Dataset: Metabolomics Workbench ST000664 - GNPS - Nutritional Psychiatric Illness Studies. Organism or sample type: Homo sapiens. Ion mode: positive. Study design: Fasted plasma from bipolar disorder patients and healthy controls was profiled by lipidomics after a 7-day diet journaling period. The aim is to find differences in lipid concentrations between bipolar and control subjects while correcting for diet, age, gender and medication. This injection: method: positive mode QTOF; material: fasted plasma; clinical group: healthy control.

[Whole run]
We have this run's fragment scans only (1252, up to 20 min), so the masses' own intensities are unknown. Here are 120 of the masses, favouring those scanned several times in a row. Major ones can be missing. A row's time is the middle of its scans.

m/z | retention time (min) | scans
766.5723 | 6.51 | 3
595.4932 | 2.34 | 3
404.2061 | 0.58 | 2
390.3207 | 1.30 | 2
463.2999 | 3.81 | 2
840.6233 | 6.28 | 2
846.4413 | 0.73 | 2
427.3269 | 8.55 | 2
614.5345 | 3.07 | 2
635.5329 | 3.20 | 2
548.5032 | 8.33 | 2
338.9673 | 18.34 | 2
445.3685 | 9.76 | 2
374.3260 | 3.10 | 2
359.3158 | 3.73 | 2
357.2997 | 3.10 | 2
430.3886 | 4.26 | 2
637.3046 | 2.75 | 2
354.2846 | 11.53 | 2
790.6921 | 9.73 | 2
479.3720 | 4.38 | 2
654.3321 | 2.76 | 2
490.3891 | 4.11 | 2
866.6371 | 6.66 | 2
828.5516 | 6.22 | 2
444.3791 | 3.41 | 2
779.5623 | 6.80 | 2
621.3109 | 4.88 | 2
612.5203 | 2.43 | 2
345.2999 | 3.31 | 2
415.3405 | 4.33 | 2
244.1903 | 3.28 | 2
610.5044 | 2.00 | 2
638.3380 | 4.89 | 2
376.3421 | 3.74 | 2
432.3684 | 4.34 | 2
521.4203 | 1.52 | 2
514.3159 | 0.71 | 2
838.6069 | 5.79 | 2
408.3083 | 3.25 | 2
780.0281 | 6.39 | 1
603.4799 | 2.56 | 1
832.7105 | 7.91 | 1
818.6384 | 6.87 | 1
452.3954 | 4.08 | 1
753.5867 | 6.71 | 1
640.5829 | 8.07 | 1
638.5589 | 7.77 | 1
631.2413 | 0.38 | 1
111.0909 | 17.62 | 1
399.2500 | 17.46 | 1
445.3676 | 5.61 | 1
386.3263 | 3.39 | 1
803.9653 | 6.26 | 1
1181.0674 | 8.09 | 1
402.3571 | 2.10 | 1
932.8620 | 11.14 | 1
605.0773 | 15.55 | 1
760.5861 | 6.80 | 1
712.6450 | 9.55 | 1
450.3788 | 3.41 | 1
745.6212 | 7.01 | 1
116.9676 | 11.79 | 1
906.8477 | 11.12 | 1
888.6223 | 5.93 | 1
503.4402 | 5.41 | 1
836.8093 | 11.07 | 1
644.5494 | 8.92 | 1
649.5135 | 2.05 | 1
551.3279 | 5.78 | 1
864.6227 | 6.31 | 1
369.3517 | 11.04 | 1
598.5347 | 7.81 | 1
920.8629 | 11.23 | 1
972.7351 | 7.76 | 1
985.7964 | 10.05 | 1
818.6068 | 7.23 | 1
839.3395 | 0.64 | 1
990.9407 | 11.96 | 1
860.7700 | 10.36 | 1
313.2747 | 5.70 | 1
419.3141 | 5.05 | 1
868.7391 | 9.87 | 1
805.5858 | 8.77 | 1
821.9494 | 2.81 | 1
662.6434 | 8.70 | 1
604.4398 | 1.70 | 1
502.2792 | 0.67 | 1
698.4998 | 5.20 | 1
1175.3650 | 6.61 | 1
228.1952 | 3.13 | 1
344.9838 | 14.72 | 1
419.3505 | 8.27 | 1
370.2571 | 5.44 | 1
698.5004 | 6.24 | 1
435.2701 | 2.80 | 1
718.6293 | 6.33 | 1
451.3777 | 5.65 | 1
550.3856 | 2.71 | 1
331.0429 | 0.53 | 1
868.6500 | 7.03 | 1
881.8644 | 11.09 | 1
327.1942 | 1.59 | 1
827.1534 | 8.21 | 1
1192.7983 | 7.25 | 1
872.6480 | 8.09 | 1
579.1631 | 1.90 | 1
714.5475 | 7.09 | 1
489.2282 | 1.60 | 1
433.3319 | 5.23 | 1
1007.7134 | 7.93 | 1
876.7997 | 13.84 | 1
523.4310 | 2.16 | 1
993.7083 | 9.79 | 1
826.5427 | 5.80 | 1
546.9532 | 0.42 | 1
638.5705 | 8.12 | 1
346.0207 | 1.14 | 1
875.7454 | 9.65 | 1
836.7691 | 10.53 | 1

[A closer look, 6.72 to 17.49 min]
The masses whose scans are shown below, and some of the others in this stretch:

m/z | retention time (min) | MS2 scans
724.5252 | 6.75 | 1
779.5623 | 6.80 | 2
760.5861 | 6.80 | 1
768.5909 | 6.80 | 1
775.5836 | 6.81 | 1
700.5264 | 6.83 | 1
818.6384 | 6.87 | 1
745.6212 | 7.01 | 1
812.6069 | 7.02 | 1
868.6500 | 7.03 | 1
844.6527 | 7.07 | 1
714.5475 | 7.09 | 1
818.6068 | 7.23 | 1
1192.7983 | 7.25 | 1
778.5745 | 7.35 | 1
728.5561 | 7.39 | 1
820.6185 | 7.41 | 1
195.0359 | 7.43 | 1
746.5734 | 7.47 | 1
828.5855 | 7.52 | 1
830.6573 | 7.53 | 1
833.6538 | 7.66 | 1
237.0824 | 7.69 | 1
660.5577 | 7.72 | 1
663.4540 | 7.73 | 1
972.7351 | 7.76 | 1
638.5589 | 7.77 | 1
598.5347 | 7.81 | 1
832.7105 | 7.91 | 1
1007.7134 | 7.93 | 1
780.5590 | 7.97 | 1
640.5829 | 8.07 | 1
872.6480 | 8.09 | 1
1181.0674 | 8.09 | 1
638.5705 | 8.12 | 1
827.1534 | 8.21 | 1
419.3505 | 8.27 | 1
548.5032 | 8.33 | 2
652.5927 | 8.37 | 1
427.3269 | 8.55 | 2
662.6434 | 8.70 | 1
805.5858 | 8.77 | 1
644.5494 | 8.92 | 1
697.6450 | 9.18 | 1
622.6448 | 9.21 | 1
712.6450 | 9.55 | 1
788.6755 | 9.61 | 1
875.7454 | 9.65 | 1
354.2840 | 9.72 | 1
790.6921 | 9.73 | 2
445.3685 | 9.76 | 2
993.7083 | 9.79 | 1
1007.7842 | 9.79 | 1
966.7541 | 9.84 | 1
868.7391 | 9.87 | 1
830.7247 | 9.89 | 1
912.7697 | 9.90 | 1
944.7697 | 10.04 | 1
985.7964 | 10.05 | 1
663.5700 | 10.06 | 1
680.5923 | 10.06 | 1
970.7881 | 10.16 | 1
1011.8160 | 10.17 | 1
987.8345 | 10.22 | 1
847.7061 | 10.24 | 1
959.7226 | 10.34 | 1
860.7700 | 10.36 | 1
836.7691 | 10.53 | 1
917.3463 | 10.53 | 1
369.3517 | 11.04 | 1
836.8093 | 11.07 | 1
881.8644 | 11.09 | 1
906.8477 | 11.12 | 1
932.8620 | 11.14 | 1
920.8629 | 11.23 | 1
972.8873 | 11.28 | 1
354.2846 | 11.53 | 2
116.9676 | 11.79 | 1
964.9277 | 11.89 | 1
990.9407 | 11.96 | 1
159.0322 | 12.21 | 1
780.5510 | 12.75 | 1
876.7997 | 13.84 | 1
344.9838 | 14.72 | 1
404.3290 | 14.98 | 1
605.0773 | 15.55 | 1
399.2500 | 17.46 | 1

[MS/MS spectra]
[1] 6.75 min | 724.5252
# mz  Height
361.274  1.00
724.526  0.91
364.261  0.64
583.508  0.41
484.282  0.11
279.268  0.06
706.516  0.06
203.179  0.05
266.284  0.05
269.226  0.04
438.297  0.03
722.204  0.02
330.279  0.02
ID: A weak lead: PE O-36:5, C41H74NO7P, [M+H]+.
Peak assignments:
- 203.179 C15H23+
- 266.284 C18H36N+
- 269.226 C20H29+
- 279.268 C19H35O+
- 361.274 C23H37O3+
- 364.261 C18H39NO4P+
- 484.282 C25H43NO6P+
- 583.508 C39H67O3+ (loss of C2H8NO4P)
- 706.516 C41H73NO6P+ (loss of H2O)
- 724.526 C41H75NO7P+ (precursor)

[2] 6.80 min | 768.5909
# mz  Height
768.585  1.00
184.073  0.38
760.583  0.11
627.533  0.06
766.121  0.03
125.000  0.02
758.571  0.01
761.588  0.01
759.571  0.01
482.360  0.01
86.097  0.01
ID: ether phosphatidylcholine; PC O-36:4; C44H82NO7P; [M+H]+.
Peak assignments:
- 125.000 C2H6O4P+
- 184.073 C5H15NO4P+
- 627.533 C41H71O4+
- 768.585 C44H83NO7P+ (precursor)

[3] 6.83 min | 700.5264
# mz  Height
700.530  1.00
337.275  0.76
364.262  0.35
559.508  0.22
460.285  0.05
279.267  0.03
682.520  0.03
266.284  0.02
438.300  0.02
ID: A weak lead: PE O-34:3, C39H74NO7P, [M+H]+.
Peak assignments:
- 279.267 C19H35O+
- 337.275 C21H37O3+
- 460.285 C23H43NO6P+
- 559.508 C37H67O3+ (loss of C2H8NO4P)
- 700.530 C39H75NO7P+ (precursor)

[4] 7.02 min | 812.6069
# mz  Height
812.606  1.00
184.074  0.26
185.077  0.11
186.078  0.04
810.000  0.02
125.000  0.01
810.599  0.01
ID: Probably PC 38:4, C46H84NO8P, as [M+H]+. What was isolated is the M+2 isotope of that ion.

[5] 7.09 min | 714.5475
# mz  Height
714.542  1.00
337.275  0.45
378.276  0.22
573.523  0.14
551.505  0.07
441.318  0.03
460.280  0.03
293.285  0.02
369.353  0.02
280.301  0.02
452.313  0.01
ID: Best ion formula, uncertain: C40H77NO7P+. A better scan would help confirm this.
Peak assignments:
- 293.285 C20H37O+
- 337.275 C21H37O3+
- 369.353 C27H45+
- 378.276 C19H41NO4P+
- 460.280 C23H43NO6P+
- 551.505 C35H67O4+ (loss of C5H10NO3P)
- 573.523 C38H69O3+ (loss of C2H8NO4P)
- 714.542 C40H77NO7P+ (precursor)

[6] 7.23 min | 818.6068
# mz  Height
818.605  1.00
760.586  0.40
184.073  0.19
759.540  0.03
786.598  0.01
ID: Best ion formula, uncertain: C48H85NO7P+. A better scan would help confirm this.

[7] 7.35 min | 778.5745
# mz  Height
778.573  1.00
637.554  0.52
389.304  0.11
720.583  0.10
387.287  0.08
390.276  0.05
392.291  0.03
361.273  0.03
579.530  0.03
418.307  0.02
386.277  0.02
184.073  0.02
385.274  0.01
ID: The ion is C45H81NO7P+.

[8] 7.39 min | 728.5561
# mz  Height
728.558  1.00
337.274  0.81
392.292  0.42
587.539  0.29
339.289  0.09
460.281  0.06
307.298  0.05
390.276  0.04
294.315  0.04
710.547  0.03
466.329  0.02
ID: A weak lead: PE O-36:3, C41H78NO7P, [M+H]+.
Peak assignments:
- 294.315 C20H40N+
- 307.298 C21H39O+
- 337.274 C21H37O3+
- 339.289 C21H39O3+
- 390.276 C20H41NO4P+
- 392.292 C20H43NO4P+
- 460.281 C23H43NO6P+
- 587.539 C39H71O3+ (loss of C2H8NO4P)
- 710.547 C41H77NO6P+ (loss of H2O)
- 728.558 C41H79NO7P+ (precursor)

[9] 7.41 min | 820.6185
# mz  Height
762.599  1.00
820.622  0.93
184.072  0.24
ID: Best ion formula, uncertain: C48H87NO7P+. A better scan would help confirm this.

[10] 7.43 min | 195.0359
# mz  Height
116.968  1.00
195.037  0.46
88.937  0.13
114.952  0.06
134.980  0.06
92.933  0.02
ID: Reads as inorganic or metal-containing ion.

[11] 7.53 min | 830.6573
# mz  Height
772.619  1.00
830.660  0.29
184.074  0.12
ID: A weak lead: PC 39:1, C47H92NO8P, [M+H]+.
Peak assignments:
- 184.074 C5H15NO4P+
- 772.619 C44H87NO7P+ (loss of C3H6O)
- 830.660 C47H93NO8P+ (precursor)

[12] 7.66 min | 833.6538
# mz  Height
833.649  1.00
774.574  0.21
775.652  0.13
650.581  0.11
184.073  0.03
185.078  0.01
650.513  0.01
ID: Probably SM 42:3;O2, C47H91N2O6P, as [M+Na]+. A better scan would help confirm this.
Peak assignments:
- 774.574 C44H82NNaO6P+ (loss of C3H9N)
- 833.649 C47H91N2NaO6P+ (precursor)

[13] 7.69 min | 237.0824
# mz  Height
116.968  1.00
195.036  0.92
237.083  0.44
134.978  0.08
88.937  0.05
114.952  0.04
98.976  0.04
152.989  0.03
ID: Reads as inorganic or metal-containing ion.

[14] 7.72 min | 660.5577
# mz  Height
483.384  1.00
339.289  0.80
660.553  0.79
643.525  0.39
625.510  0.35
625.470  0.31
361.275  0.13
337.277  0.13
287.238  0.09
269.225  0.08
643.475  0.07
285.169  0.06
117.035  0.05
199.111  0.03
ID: The ion is C41H74NO5+.

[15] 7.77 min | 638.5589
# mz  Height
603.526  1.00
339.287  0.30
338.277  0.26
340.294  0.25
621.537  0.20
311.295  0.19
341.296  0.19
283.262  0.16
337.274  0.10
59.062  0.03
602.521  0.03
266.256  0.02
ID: Precursor loses NH3 to 621.537, H2O + NH3 to 603.526. Formula: undetermined. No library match.

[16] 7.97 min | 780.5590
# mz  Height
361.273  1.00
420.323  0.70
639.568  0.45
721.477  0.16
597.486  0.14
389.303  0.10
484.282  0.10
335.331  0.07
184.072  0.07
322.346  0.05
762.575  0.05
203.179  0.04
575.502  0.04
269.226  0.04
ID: Best ion formula, uncertain: C44H79NO8P+. Class: Glycerophospholipids.
Candidates for C44H78NO8P [M+H]+, with the chance of each:
- CCCCCC=CCC=CCC=CCC=CCCCC(=O)OC(COC=CCCCCCCCCC(C)C)COP(=O)(O)OCCNC(=O)CCCCC (0.10)
- none of these (0.90)
Peak assignments:
- 184.072 C5H15NO4P+
- 203.179 C15H23+
- 322.346 C22H44N+
- 335.331 C23H43O+
- 361.273 C23H37O3+
- 420.323 C22H47NO4P+
- 484.282 C25H43NO6P+
- 639.568 C43H75O3+ (loss of CH4NO5P)
- 721.477 C41H70O8P+ (loss of C3H9N)

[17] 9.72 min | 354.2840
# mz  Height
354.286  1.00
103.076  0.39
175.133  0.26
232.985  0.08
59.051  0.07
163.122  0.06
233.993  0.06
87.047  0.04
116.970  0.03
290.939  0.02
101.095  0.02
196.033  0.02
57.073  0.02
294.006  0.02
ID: C17H40NO6+; most likely C17H36O6 as [M+NH4]+. No structure assigned. A better scan would help confirm this.
Candidates for C17H36O6 [M+NH4]+, with the chance of each:
- CCCCOCCOCCOCOCCOCCOCCCC (0.15)
- none of these (0.85)
Peak assignments:
- 101.095 C6H13O+
- 103.076 C5H11O2+
- 175.133 C9H19O3+
- 354.286 C17H40NO6+ (precursor)

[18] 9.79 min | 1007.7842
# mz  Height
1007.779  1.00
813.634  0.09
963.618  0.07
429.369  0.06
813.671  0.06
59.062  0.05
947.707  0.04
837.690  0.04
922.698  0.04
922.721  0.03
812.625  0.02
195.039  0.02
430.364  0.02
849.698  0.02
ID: Best ion formula, uncertain: C65H103N2O6+. This ion alone may not settle the call.
Peak assignments:
- 195.039 C8H7N2O4+
- 429.369 C24H49N2O4+
- 837.690 C56H89N2O3+ (loss of C9H14O3)
- 849.698 C55H93O6+ (loss of C10H10N2)
- 922.698 C60H92NO6+ (loss of C5H11N)
- 947.707 C62H93NO6+•
- 1007.779 C65H103N2O6+ (precursor)

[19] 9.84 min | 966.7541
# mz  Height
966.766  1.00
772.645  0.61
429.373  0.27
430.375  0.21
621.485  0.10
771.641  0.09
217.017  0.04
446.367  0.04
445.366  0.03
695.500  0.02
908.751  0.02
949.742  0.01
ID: Best ion formula, uncertain: C63H100NO6+. A better scan would help confirm this.
Peak assignments:
- 429.373 C29H49O2+
- 445.366 C29H49O3+
- 621.485 C41H65O4+
- 771.641 C56H83O+ (loss of C7H17NO5)
- 772.645 C48H86NO6+ (loss of C15H14)
- 966.766 C63H100NO6+ (precursor)

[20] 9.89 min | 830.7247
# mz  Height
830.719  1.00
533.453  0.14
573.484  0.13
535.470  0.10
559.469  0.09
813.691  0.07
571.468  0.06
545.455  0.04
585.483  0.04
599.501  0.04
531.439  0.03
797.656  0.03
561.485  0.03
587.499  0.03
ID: The ion is C52H96NO6+.

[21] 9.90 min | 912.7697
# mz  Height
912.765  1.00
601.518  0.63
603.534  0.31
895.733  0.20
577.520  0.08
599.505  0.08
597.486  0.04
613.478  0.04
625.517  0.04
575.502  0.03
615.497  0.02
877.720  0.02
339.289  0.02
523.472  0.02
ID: Best ion formula, uncertain: C57H102NO7+.
Peak assignments:
- 575.502 C37H67O4+
- 577.520 C37H69O4+
- 597.486 C39H65O4+
- 599.505 C39H67O4+
- 601.518 C39H69O4+
- 603.534 C39H71O4+
- 625.517 C41H69O4+
- 912.765 C57H102NO7+ (precursor)

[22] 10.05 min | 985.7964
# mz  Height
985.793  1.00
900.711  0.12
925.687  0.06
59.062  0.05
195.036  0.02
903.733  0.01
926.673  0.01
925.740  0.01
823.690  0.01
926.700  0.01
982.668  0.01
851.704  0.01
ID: The ion is C63H105N2O6+. This ion alone may not settle the call.

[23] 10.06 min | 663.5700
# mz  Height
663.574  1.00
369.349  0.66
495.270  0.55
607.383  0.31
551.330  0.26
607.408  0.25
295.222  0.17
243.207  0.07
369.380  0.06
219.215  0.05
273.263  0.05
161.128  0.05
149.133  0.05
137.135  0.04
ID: The ion is C45H75O3+. This ion alone may not settle the call.

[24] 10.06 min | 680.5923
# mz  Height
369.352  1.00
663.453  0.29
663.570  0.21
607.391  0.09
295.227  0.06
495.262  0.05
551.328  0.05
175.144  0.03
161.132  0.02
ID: C45H78NO3+; most likely C45H74O3 as [M+NH4]+. No structure assigned. Class: Steroids and steroid derivatives.
Peak assignments:
- 295.227 C18H31O3+
- 369.352 C27H45+
- 663.570 C45H75O3+ (loss of NH3)

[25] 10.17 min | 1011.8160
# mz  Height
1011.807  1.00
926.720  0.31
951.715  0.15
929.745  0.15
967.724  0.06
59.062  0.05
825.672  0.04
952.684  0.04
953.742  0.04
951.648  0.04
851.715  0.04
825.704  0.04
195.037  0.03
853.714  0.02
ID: Best ion formula, uncertain: C65H107N2O6+. This ion alone may not settle the call.
Peak assignments:
- 825.704 C52H93N2O5+ (loss of C13H14O)
- 851.715 C55H95O6+ (loss of C10H12N2)
- 853.714 C57H93N2O3+ (loss of C8H14O3)
- 926.720 C60H96NO6+ (loss of C5H11N)
- 953.742 C62H99NO6+•
- 1011.807 C65H107N2O6+ (precursor)

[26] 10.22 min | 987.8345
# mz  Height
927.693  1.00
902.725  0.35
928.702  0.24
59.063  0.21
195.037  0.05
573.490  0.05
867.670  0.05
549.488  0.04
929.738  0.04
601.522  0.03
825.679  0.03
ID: Best ion formula, uncertain: C63H112NaO6+.

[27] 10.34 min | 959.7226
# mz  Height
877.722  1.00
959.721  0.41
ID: Best ion formula, uncertain: C56H100N2O8P+.

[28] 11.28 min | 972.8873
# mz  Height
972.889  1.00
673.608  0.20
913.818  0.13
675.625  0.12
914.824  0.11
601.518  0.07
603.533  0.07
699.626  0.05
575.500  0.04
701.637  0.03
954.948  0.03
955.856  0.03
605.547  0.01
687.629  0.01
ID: Best ion formula, uncertain: C62H118NO6+. Class: Glycerolipids.
Peak assignments:
- 601.518 C39H69O4+
- 603.533 C39H71O4+
- 675.625 C44H83O4+
- 687.629 C45H83O4+
- 699.626 C46H83O4+
- 913.818 C59H109O6+ (loss of C3H9N)
- 914.824 C58H108NO6+ (loss of C4H10)
- 972.889 C62H118NO6+ (precursor)

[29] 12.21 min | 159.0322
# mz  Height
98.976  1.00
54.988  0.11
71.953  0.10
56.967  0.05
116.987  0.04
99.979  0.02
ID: Reads as inorganic or metal-containing ion.

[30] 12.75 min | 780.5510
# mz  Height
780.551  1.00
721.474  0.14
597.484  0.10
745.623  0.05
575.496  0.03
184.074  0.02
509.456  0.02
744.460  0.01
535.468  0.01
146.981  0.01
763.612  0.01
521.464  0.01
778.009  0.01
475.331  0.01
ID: Best ion formula, uncertain: C42H80NNaO8P+. The call may need more than this one scan.
Peak assignments:
- 475.331 C27H49NaO3P+
- 535.468 C32H64NaO4+
- 721.474 C39H71NaO8P+ (loss of C3H9N)
- 780.551 C42H80NNaO8P+ (precursor)

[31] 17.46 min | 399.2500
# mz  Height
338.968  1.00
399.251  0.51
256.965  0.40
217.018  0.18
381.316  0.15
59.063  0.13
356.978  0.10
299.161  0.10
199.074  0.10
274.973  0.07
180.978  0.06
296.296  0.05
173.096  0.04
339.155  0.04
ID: Best ion formula, uncertain: C18H40O7P+. The call may need more than this one scan.

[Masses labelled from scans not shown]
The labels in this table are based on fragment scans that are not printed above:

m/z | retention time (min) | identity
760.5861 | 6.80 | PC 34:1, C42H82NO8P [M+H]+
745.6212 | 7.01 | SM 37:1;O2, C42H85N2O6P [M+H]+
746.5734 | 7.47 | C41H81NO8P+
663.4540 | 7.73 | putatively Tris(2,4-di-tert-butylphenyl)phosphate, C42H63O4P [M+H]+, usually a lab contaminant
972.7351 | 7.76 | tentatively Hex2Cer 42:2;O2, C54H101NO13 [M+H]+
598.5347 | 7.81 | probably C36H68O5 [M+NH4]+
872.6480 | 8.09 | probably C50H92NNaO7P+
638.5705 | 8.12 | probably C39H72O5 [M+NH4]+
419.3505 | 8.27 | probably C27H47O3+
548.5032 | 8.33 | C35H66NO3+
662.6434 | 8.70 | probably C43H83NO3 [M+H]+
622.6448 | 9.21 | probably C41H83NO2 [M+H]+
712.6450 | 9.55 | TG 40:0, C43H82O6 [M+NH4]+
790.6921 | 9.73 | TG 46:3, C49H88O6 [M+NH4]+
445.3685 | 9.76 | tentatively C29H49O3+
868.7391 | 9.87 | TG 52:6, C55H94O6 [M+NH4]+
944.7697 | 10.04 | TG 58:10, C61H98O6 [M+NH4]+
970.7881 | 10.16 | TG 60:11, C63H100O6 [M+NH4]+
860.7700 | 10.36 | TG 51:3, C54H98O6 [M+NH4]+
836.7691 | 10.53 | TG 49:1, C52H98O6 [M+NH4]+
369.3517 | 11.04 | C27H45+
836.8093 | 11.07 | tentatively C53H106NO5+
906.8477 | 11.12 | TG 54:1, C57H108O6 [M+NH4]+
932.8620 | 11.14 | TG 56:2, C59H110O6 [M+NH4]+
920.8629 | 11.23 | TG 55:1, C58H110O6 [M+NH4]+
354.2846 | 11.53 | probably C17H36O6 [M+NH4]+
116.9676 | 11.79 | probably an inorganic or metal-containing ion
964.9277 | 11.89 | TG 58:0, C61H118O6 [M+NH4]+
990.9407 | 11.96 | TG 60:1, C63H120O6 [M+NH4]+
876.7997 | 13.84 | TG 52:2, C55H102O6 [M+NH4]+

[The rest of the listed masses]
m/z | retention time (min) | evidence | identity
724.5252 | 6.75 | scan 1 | tentatively PE O-36:5, C41H74NO7P [M+H]+
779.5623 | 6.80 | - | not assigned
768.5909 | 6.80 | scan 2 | PC O-36:4, C44H82NO7P [M+H]+
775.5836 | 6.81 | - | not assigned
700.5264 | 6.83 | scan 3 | tentatively PE O-34:3, C39H74NO7P [M+H]+
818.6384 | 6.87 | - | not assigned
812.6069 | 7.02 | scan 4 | perhaps an isotope peak of C46H85NO8P+
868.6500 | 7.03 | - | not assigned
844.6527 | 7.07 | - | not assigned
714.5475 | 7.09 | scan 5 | tentatively C40H77NO7P+
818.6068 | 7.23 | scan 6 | tentatively C48H85NO7P+
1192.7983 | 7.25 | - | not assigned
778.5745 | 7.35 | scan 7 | probably C45H81NO7P+
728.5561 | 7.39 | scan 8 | tentatively PE O-36:3, C41H78NO7P [M+H]+
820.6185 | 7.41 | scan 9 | tentatively C48H87NO7P+
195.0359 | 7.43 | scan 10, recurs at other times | probably an inorganic or metal-containing ion (perhaps background, or a peak's tail)
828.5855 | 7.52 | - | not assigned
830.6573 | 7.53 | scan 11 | tentatively PC 39:1, C47H92NO8P [M+H]+
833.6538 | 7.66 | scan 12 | likely SM 42:3;O2, C47H91N2O6P [M+Na]+
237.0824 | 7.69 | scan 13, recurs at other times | probably an inorganic or metal-containing ion (perhaps background, or a peak's tail)
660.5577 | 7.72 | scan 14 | probably C41H74NO5+
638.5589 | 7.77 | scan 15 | not assigned
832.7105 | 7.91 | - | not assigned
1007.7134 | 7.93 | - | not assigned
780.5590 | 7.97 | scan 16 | tentatively C44H79NO8P+
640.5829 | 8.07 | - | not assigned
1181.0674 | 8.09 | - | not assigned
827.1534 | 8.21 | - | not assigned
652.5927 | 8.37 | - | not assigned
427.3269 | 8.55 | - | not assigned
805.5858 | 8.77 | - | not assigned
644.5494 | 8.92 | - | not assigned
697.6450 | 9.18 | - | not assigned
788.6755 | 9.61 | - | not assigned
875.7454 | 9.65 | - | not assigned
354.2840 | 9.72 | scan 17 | probably C17H36O6 [M+NH4]+
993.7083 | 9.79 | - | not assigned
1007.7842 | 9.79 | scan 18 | tentatively C65H103N2O6+
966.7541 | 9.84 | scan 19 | tentatively C63H100NO6+
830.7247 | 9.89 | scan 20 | probably C52H96NO6+
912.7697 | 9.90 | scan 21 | tentatively C57H102NO7+
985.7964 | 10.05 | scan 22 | probably C63H105N2O6+
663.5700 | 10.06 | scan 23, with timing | probably [M+H]+ of the molecule that gives 680.5923 (C45H74O3)
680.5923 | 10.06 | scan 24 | probably C45H74O3 [M+NH4]+
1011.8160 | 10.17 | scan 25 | tentatively C65H107N2O6+
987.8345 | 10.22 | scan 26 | tentatively C63H112NaO6+
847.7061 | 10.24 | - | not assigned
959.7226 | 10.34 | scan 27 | tentatively C56H100N2O8P+
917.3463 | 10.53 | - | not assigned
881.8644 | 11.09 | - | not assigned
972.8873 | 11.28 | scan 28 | tentatively C62H118NO6+
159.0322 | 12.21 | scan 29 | probably an inorganic or metal-containing ion
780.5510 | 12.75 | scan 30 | tentatively C42H80NNaO8P+
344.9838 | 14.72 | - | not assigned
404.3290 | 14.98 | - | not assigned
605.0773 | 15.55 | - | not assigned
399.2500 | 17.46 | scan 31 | tentatively C18H40O7P+

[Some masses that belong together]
- At 10.06 min, 2 masses probably come from one molecule, C45H74O3: 680.5923 [M+NH4]+ and 663.5700 [M+H]+.